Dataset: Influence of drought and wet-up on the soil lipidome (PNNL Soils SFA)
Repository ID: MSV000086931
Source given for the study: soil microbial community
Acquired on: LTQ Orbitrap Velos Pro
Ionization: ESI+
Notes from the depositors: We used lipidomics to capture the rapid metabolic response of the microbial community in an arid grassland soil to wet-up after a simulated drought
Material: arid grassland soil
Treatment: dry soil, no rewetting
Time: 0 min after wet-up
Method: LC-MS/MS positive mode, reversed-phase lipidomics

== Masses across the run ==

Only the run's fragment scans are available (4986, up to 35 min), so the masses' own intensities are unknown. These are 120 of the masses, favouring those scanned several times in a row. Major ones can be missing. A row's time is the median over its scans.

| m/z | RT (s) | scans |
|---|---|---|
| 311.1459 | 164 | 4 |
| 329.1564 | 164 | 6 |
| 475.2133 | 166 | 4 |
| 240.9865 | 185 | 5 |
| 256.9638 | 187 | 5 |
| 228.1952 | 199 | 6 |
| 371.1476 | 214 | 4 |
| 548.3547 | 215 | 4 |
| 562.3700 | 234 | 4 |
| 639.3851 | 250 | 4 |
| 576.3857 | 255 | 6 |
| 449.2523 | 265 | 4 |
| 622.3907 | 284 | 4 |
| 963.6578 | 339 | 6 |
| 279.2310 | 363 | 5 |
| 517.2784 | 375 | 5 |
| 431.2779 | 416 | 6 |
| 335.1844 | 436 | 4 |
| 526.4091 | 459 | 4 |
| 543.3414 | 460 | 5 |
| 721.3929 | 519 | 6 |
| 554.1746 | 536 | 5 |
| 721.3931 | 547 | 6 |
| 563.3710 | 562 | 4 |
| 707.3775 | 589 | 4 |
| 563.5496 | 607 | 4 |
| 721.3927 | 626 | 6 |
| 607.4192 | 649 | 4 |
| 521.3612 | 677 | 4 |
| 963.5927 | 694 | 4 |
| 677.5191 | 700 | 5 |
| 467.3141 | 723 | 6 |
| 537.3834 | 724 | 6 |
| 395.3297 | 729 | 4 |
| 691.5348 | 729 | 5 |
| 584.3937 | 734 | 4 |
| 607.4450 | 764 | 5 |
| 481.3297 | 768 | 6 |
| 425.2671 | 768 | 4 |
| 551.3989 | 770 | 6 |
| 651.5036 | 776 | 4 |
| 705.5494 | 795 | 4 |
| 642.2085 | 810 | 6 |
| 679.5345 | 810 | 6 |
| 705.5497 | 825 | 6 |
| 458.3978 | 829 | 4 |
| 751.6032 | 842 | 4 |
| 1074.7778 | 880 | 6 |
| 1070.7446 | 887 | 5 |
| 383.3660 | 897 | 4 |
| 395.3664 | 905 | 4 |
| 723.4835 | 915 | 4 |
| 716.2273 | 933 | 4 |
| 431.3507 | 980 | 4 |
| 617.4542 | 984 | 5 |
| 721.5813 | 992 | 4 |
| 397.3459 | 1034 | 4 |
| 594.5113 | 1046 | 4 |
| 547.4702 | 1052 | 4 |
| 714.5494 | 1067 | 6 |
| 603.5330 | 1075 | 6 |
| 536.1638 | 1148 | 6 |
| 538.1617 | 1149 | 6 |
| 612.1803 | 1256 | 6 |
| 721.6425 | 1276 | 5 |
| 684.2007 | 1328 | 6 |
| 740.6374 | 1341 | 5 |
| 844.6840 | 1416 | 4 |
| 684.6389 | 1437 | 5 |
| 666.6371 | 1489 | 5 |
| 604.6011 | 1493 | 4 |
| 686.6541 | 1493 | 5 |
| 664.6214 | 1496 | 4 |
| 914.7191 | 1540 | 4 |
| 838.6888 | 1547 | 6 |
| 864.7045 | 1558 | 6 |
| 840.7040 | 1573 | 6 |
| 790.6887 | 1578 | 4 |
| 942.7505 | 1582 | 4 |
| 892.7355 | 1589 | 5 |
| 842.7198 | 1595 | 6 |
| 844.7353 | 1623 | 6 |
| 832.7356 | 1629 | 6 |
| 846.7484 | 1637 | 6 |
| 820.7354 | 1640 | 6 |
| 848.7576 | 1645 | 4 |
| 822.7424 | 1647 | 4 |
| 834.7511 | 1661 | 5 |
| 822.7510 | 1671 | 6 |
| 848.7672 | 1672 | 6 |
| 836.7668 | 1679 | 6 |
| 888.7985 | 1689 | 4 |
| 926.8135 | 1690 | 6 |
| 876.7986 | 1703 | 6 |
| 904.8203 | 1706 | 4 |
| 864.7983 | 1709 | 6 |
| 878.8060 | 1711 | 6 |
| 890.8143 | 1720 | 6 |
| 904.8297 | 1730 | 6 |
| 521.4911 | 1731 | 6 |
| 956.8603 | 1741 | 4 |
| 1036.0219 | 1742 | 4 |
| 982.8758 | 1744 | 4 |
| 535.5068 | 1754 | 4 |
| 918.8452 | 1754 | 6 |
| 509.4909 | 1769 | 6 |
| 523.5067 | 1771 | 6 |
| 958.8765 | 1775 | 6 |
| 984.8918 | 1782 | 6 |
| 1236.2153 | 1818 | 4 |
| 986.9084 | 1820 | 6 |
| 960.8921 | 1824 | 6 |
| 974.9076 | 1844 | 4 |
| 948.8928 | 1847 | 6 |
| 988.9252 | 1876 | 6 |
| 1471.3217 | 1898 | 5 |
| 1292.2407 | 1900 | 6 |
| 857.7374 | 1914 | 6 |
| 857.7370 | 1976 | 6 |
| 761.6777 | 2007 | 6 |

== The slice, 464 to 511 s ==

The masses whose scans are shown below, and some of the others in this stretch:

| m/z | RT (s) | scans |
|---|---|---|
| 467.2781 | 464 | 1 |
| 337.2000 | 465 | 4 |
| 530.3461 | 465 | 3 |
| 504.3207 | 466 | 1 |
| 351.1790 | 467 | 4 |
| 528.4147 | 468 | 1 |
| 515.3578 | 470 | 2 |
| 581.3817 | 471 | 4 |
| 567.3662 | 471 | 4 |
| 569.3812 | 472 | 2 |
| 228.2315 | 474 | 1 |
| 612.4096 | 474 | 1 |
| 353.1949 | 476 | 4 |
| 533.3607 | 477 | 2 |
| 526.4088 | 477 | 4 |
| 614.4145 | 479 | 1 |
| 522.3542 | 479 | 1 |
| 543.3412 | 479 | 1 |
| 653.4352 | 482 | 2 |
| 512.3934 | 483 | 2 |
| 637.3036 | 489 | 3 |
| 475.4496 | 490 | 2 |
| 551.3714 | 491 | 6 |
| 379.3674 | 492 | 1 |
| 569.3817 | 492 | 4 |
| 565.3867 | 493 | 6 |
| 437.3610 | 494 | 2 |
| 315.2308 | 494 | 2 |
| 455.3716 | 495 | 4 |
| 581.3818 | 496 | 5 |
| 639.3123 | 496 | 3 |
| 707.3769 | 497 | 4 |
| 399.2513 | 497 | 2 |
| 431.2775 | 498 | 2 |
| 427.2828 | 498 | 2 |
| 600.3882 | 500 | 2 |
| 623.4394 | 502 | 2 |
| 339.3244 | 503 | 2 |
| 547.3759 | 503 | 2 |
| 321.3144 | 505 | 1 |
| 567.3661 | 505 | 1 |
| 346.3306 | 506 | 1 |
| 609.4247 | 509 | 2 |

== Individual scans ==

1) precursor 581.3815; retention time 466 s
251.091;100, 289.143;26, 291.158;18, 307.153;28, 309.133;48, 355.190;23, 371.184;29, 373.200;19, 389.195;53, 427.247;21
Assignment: Best ion formula, uncertain: C36H53O6+.
Peak formulas, by exact mass: 251.091 C13H15O5+; 289.143 C17H21O4+; 291.158 C17H23O4+; 307.153 C17H23O5+; 309.133 C16H21O6+; 355.190 C22H27O4+; 371.184 C22H27O5+; 373.200 C22H29O5+; 389.195 C22H29O6+ (C14H24 lost); 427.247 C26H35O5+ (C10H18O lost)

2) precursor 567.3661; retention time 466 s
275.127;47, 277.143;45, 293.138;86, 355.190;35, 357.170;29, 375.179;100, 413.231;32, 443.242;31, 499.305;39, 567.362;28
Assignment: The ion is C35H51O6+.
Peak formulas, by exact mass: 275.127 C16H19O4+; 277.143 C16H21O4+; 293.138 C16H21O5+; 355.190 C22H27O4+; 357.170 C21H25O5+; 375.179 C21H27O6+ (C14H24 lost); 413.231 C25H33O5+ (C10H18O lost); 443.242 C26H35O6+ (C9H16 lost); 499.305 C30H43O6+ (C5H8 lost); 567.362 C35H51O6+ (precursor)

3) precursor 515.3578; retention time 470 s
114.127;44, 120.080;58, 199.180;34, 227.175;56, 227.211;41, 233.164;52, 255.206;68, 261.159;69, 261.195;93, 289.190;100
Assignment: C29H47N4O4+; most likely C29H46N4O4 as [M+H]+. No structure assigned. Likely class: Carboxylic acids and derivatives.
Peak formulas, by exact mass: 114.127 C7H16N+; 120.080 C8H10N+; 199.180 C11H23N2O+; 227.175 C12H23N2O2+; 227.211 C13H27N2O+; 233.164 C14H21N2O+; 255.206 C14H27N2O2+; 261.159 C15H21N2O2+; 261.195 C16H25N2O+; 289.190 C17H25N2O2+

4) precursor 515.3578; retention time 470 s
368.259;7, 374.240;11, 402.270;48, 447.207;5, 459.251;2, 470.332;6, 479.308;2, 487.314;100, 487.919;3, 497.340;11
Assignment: The ion is C29H47N4O4+. This scan alone may not settle the call. Some main peaks are unassigned, so the spectrum may be mixed.

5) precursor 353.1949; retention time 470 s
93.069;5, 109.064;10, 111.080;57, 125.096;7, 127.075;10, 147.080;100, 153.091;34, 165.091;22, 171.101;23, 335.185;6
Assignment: The ion is C19H29O6+.
Peak formulas, by exact mass: 93.069 C7H9+; 109.064 C7H9O+; 111.080 C7H11O+; 125.096 C8H13O+; 127.075 C7H11O2+; 147.080 C10H11O+; 153.091 C9H13O2+; 165.091 C10H13O2+ (C9H16O4 lost); 171.101 C9H15O3+ (C10H14O3 lost); 335.185 C19H27O5+ (H2O lost)

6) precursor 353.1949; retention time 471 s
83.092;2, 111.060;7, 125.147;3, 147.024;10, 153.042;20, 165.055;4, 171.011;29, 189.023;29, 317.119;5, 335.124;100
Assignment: The ion is C19H29O6+. This scan alone may not settle the call. Some main peaks are unassigned, so the spectrum may be mixed.

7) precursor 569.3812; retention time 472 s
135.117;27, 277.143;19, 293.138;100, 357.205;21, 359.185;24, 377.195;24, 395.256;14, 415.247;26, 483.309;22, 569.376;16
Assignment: C35H53O6+; most likely C35H52O6 as [M+H]+. No structure assigned.
Peak formulas, by exact mass: 135.117 C10H15+; 277.143 C16H21O4+; 293.138 C16H21O5+; 357.205 C22H29O4+; 359.185 C21H27O5+; 377.195 C21H29O6+ (C14H24 lost); 395.256 C26H35O3+ (C9H18O3 lost); 415.247 C25H35O5+ (C10H18O lost); 483.309 C30H43O5+ (C5H10O lost); 569.376 C35H53O6+ (precursor)

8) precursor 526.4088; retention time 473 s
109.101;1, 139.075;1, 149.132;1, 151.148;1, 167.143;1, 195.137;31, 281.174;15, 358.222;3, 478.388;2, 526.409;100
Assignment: Best ion formula, uncertain: C30H56NO6+.
Peak formulas, by exact mass: 151.148 C11H19+; 195.137 C12H19O2+; 281.174 C16H25O4+; 358.222 C18H32NO6+ (C12H24 lost); 478.388 C29H52NO4+ (CH4O2 lost); 526.409 C30H56NO6+ (precursor)

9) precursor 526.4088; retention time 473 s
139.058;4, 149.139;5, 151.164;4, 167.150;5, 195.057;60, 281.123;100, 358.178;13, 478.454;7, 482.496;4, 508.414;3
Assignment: The ion is C30H56NO6+. This scan alone may not settle the call.

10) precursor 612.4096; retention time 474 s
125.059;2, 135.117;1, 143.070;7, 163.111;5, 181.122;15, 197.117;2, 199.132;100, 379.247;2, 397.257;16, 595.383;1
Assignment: C33H58NO9+; most likely C33H54O9 as [M+NH4]+. No structure assigned. Likely class: Macrolides and analogues.
Peak formulas, by exact mass: 143.070 C7H11O3+; 163.111 C11H15O+; 181.122 C11H17O2+; 199.132 C11H19O3+; 397.257 C22H37O6+
Chance of each structure for C33H54O9 [M+NH4]+: CCC1CC2CCC(O2)C(C)C(=O)OC(CC)CC2CCC(O2)C(C)C(=O)OC(CC)CC2CCC(O2)C(C)C(=O)O1 (in silico): 0.16; not listed: 0.84

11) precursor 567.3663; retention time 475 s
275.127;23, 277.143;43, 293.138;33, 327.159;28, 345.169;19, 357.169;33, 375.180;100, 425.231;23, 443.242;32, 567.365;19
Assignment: The ion is C35H51O6+.
Peak formulas, by exact mass: 275.127 C16H19O4+; 277.143 C16H21O4+; 293.138 C16H21O5+; 327.159 C20H23O4+; 345.169 C20H25O5+; 357.169 C21H25O5+; 375.180 C21H27O6+ (C14H24 lost); 425.231 C26H33O5+ (C9H18O lost); 443.242 C26H35O6+ (C9H16 lost); 567.365 C35H51O6+ (precursor)

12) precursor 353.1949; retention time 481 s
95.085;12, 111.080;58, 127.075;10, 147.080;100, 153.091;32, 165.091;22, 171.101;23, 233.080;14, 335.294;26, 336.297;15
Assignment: C19H29O6+; most likely C19H28O6 as [M+H]+. No structure assigned.
Peak formulas, by exact mass: 95.085 C7H11+; 111.080 C7H11O+; 127.075 C7H11O2+; 147.080 C10H11O+; 153.091 C9H13O2+; 165.091 C10H13O2+ (C9H16O4 lost); 171.101 C9H15O3+ (C10H14O3 lost)

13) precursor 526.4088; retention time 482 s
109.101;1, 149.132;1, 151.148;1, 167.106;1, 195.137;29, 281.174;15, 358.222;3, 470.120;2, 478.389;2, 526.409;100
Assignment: Best ion formula, uncertain: C30H56NO6+.
Peak formulas, by exact mass: 151.148 C11H19+; 195.137 C12H19O2+; 281.174 C16H25O4+; 358.222 C18H32NO6+ (C12H24 lost); 478.389 C29H52NO4+ (CH4O2 lost); 526.409 C30H56NO6+ (precursor)

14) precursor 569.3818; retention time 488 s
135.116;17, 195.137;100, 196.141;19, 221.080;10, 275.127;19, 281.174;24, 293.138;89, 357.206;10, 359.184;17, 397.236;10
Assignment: C35H53O6+; most likely C35H52O6 as [M+H]+. No structure assigned.
Peak formulas, by exact mass: 135.116 C10H15+; 195.137 C12H19O2+; 221.080 C12H13O4+; 275.127 C16H19O4+; 281.174 C16H25O4+; 293.138 C16H21O5+; 357.206 C22H29O4+; 359.184 C21H27O5+; 397.236 C25H33O4+ (C10H20O2 lost)

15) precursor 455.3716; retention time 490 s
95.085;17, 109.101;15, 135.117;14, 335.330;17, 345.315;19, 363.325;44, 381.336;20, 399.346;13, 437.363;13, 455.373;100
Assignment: Best ion formula, uncertain: C27H51O5+.
Peak formulas, by exact mass: 95.085 C7H11+; 109.101 C8H13+; 135.117 C10H15+; 335.330 C23H43O+ (C4H8O4 lost); 345.315 C24H41O+; 363.325 C24H43O2+ (C3H8O3 lost); 381.336 C24H45O3+ (C3H6O2 lost); 399.346 C24H47O4+ (C3H4O lost); 437.363 C27H49O4+ (H2O lost); 455.373 C27H51O5+ (precursor)

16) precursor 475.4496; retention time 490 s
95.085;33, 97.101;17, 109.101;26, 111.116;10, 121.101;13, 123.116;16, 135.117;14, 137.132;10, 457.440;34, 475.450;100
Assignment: The ion is C32H59O2+. Likely class: Fatty Acyls.
Peak formulas, by exact mass: 95.085 C7H11+; 97.101 C7H13+; 109.101 C8H13+; 111.116 C8H15+; 121.101 C9H13+; 123.116 C9H15+; 135.117 C10H15+; 137.132 C10H17+; 457.440 C32H57O+ (H2O lost); 475.450 C32H59O2+ (precursor)

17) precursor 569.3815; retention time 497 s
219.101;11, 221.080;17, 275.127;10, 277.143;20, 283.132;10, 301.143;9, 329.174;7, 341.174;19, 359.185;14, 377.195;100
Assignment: C35H53O6+; most likely C35H52O6 as [M+H]+. No structure assigned.
Peak formulas, by exact mass: 219.101 C13H15O3+; 221.080 C12H13O4+; 275.127 C16H19O4+; 277.143 C16H21O4+; 283.132 C18H19O3+; 301.143 C18H21O4+; 329.174 C20H25O4+; 341.174 C21H25O4+; 359.185 C21H27O5+; 377.195 C21H29O6+ (C14H24 lost)

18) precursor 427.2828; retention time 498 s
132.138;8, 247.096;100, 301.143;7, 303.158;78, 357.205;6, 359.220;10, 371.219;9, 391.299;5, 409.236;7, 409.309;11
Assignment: Best ion formula, uncertain: C27H39O4+.
Peak formulas, by exact mass: 247.096 C14H15O4+ (C13H24 lost); 301.143 C18H21O4+ (C9H18 lost); 303.158 C18H23O4+ (C9H16 lost); 357.205 C22H29O4+ (C5H10 lost); 359.220 C22H31O4+ (C5H8 lost)

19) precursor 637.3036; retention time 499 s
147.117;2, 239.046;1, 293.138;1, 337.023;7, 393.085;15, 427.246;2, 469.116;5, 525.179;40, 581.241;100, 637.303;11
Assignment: Precursor loses C4H8 to 581.241. Formula candidates: C29H49O15+, score 0.83. If right, neutral C29H48O15, [M+H]+. If C29H49O15+: peaks explained: 581.241 C25H41O15+, 525.179 C21H33O15+, 469.116 C17H25O15+, 393.085 C11H21O15+. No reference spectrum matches.

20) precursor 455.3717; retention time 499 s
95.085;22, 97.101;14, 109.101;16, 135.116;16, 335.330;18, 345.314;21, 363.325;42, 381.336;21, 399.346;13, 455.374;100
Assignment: Best ion formula, uncertain: C27H51O5+.
Peak formulas, by exact mass: 95.085 C7H11+; 97.101 C7H13+; 109.101 C8H13+; 135.116 C10H15+; 335.330 C23H43O+ (C4H8O4 lost); 345.314 C24H41O+; 363.325 C24H43O2+ (C3H8O3 lost); 381.336 C24H45O3+ (C3H6O2 lost); 399.346 C24H47O4+ (C3H4O lost); 455.374 C27H51O5+ (precursor)

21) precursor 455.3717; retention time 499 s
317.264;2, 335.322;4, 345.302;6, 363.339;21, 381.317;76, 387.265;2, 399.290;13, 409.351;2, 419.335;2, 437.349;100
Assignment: Best ion formula, uncertain: C27H51O5+. This scan alone may not settle the call. Some main peaks are unassigned, so the spectrum may be mixed.

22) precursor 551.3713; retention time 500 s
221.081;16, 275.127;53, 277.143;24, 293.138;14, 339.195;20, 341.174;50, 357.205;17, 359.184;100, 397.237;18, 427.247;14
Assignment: C35H51O5+; most likely C35H50O5 as [M+H]+. No structure assigned.
Peak formulas, by exact mass: 221.081 C12H13O4+; 275.127 C16H19O4+; 277.143 C16H21O4+; 293.138 C16H21O5+; 339.195 C22H27O3+; 341.174 C21H25O4+; 357.205 C22H29O4+ (C13H22O lost); 359.184 C21H27O5+ (C14H24 lost); 397.237 C25H33O4+ (C10H18O lost); 427.247 C26H35O5+ (C9H16 lost)

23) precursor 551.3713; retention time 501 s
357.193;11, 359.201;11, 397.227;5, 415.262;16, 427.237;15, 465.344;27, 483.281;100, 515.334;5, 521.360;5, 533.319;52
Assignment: Best ion formula, uncertain: C35H51O5+. This scan alone may not settle the call. Some main peaks are unassigned, so the spectrum may be mixed.

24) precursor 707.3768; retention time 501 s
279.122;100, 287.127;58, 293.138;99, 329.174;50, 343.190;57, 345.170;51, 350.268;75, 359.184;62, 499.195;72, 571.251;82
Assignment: Formula: undetermined. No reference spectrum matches.

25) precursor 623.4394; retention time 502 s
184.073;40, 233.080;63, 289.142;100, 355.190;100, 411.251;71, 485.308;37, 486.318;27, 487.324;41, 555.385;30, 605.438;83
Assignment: Formula: undetermined. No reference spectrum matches.

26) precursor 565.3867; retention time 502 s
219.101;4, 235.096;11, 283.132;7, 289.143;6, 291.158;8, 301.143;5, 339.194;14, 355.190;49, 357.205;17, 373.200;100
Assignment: Best ion formula, uncertain: C36H53O5+. Likely class: Prenol lipids.
Peak formulas, by exact mass: 219.101 C13H15O3+; 235.096 C13H15O4+; 283.132 C18H19O3+; 289.143 C17H21O4+; 291.158 C17H23O4+; 301.143 C18H21O4+; 339.194 C22H27O3+; 355.190 C22H27O4+; 357.205 C22H29O4+; 373.200 C22H29O5+ (C14H24 lost)

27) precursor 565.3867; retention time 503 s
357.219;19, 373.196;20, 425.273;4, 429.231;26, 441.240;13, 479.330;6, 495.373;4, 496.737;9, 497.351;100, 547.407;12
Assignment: Best ion formula, uncertain: C36H53O5+. This scan alone may not settle the call. Some main peaks are unassigned, so the spectrum may be mixed.

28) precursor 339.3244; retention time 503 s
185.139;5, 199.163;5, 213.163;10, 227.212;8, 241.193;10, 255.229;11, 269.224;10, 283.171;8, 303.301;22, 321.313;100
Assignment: A weak lead: FA 22:1, C22H42O2, [M+H]+.
Peak formulas, by exact mass: 321.313 C22H41O+ (H2O lost)

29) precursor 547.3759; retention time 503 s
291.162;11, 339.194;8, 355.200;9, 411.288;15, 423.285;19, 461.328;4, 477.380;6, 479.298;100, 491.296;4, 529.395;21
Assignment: Best ion formula, uncertain: C36H51O4+. This ion alone may not settle the call. Some main peaks are unassigned, so the spectrum may be mixed.

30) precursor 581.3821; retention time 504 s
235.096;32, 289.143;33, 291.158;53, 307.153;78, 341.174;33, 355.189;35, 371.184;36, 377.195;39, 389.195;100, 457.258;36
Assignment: Best ion formula, uncertain: C36H53O6+.
Peak formulas, by exact mass: 235.096 C13H15O4+; 289.143 C17H21O4+; 291.158 C17H23O4+; 307.153 C17H23O5+; 341.174 C21H25O4+; 355.189 C22H27O4+; 371.184 C22H27O5+; 377.195 C21H29O6+; 389.195 C22H29O6+ (C14H24 lost); 457.258 C27H37O6+ (C9H16 lost)

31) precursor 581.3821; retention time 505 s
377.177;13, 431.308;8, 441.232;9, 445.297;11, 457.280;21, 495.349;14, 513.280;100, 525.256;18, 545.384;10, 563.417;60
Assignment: Best ion formula, uncertain: C36H53O6+. This scan alone may not settle the call. Some main peaks are unassigned, so the spectrum may be mixed.

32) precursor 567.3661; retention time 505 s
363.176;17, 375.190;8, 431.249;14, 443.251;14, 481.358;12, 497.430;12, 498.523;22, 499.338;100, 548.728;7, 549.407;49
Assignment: Best ion formula, uncertain: C35H51O6+. This scan alone may not settle the call. Some main peaks are unassigned, so the spectrum may be mixed.

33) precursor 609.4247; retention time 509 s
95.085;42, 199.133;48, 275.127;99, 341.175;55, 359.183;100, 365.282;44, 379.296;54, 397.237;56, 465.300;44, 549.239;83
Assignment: By mass alone: 95.085 C7H11+. Formula: undetermined. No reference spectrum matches.

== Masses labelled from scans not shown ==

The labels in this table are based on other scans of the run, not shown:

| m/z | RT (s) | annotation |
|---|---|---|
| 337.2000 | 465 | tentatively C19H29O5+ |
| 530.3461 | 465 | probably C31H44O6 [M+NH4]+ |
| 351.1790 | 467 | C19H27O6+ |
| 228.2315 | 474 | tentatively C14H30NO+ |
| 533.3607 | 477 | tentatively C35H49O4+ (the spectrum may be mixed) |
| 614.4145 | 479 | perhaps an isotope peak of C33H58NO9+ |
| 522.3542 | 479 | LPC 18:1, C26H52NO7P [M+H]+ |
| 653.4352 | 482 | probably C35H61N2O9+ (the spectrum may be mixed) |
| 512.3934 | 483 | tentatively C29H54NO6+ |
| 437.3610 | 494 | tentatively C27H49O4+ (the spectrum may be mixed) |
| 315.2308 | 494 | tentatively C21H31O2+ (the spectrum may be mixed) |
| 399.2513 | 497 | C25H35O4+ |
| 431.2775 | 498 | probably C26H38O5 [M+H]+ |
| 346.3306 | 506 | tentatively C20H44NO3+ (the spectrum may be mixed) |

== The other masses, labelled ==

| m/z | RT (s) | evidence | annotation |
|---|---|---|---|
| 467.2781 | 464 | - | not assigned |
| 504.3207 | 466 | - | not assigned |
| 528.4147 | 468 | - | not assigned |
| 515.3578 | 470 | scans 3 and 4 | probably C29H46N4O4 [M+H]+ |
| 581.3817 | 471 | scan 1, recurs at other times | tentatively C36H53O6+ (perhaps background, or a peak's tail) |
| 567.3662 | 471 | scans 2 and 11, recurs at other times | C35H51O6+ (perhaps background, or a peak's tail) |
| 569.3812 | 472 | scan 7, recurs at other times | probably C35H52O6 [M+H]+ (perhaps background, or a peak's tail) |
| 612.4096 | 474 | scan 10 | probably C33H54O9 [M+NH4]+ |
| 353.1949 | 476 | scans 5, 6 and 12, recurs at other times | probably C19H28O6 [M+H]+ (perhaps background, or a peak's tail) |
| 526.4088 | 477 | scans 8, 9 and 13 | tentatively C30H56NO6+ |
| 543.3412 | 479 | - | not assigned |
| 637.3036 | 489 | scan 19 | not assigned |
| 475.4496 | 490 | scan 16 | C32H59O2+ |
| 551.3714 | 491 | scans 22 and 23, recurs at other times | probably C35H50O5 [M+H]+ (perhaps background, or a peak's tail) |
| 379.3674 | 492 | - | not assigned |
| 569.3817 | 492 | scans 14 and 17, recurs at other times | probably C35H52O6 [M+H]+ (perhaps background, or a peak's tail) |
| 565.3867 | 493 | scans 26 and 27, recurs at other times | tentatively C36H53O5+ (perhaps background, or a peak's tail) |
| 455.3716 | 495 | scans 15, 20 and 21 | tentatively C27H51O5+ |
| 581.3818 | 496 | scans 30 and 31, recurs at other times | tentatively C36H53O6+ (perhaps background, or a peak's tail) |
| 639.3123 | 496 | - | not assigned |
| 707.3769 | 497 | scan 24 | not assigned |
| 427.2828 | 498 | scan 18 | tentatively C27H39O4+ |
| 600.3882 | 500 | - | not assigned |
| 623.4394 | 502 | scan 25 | not assigned |
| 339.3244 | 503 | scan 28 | tentatively FA 22:1, C22H42O2 [M+H]+ |
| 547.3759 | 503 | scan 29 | tentatively C36H51O4+ (the spectrum may be mixed) |
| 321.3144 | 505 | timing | probably [M+H-H2O]+ of the molecule that gives 339.3244 (tentatively FA 22:1) |
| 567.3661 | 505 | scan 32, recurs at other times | tentatively C35H51O6+ (the spectrum may be mixed) (perhaps background, or a peak's tail) |
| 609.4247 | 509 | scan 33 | not assigned |

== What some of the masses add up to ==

- At 503 s, 2 masses probably come from one molecule, tentatively FA 22:1 (C22H42O2): 339.3244 [M+H]+ and 321.3144 [M+H-H2O]+.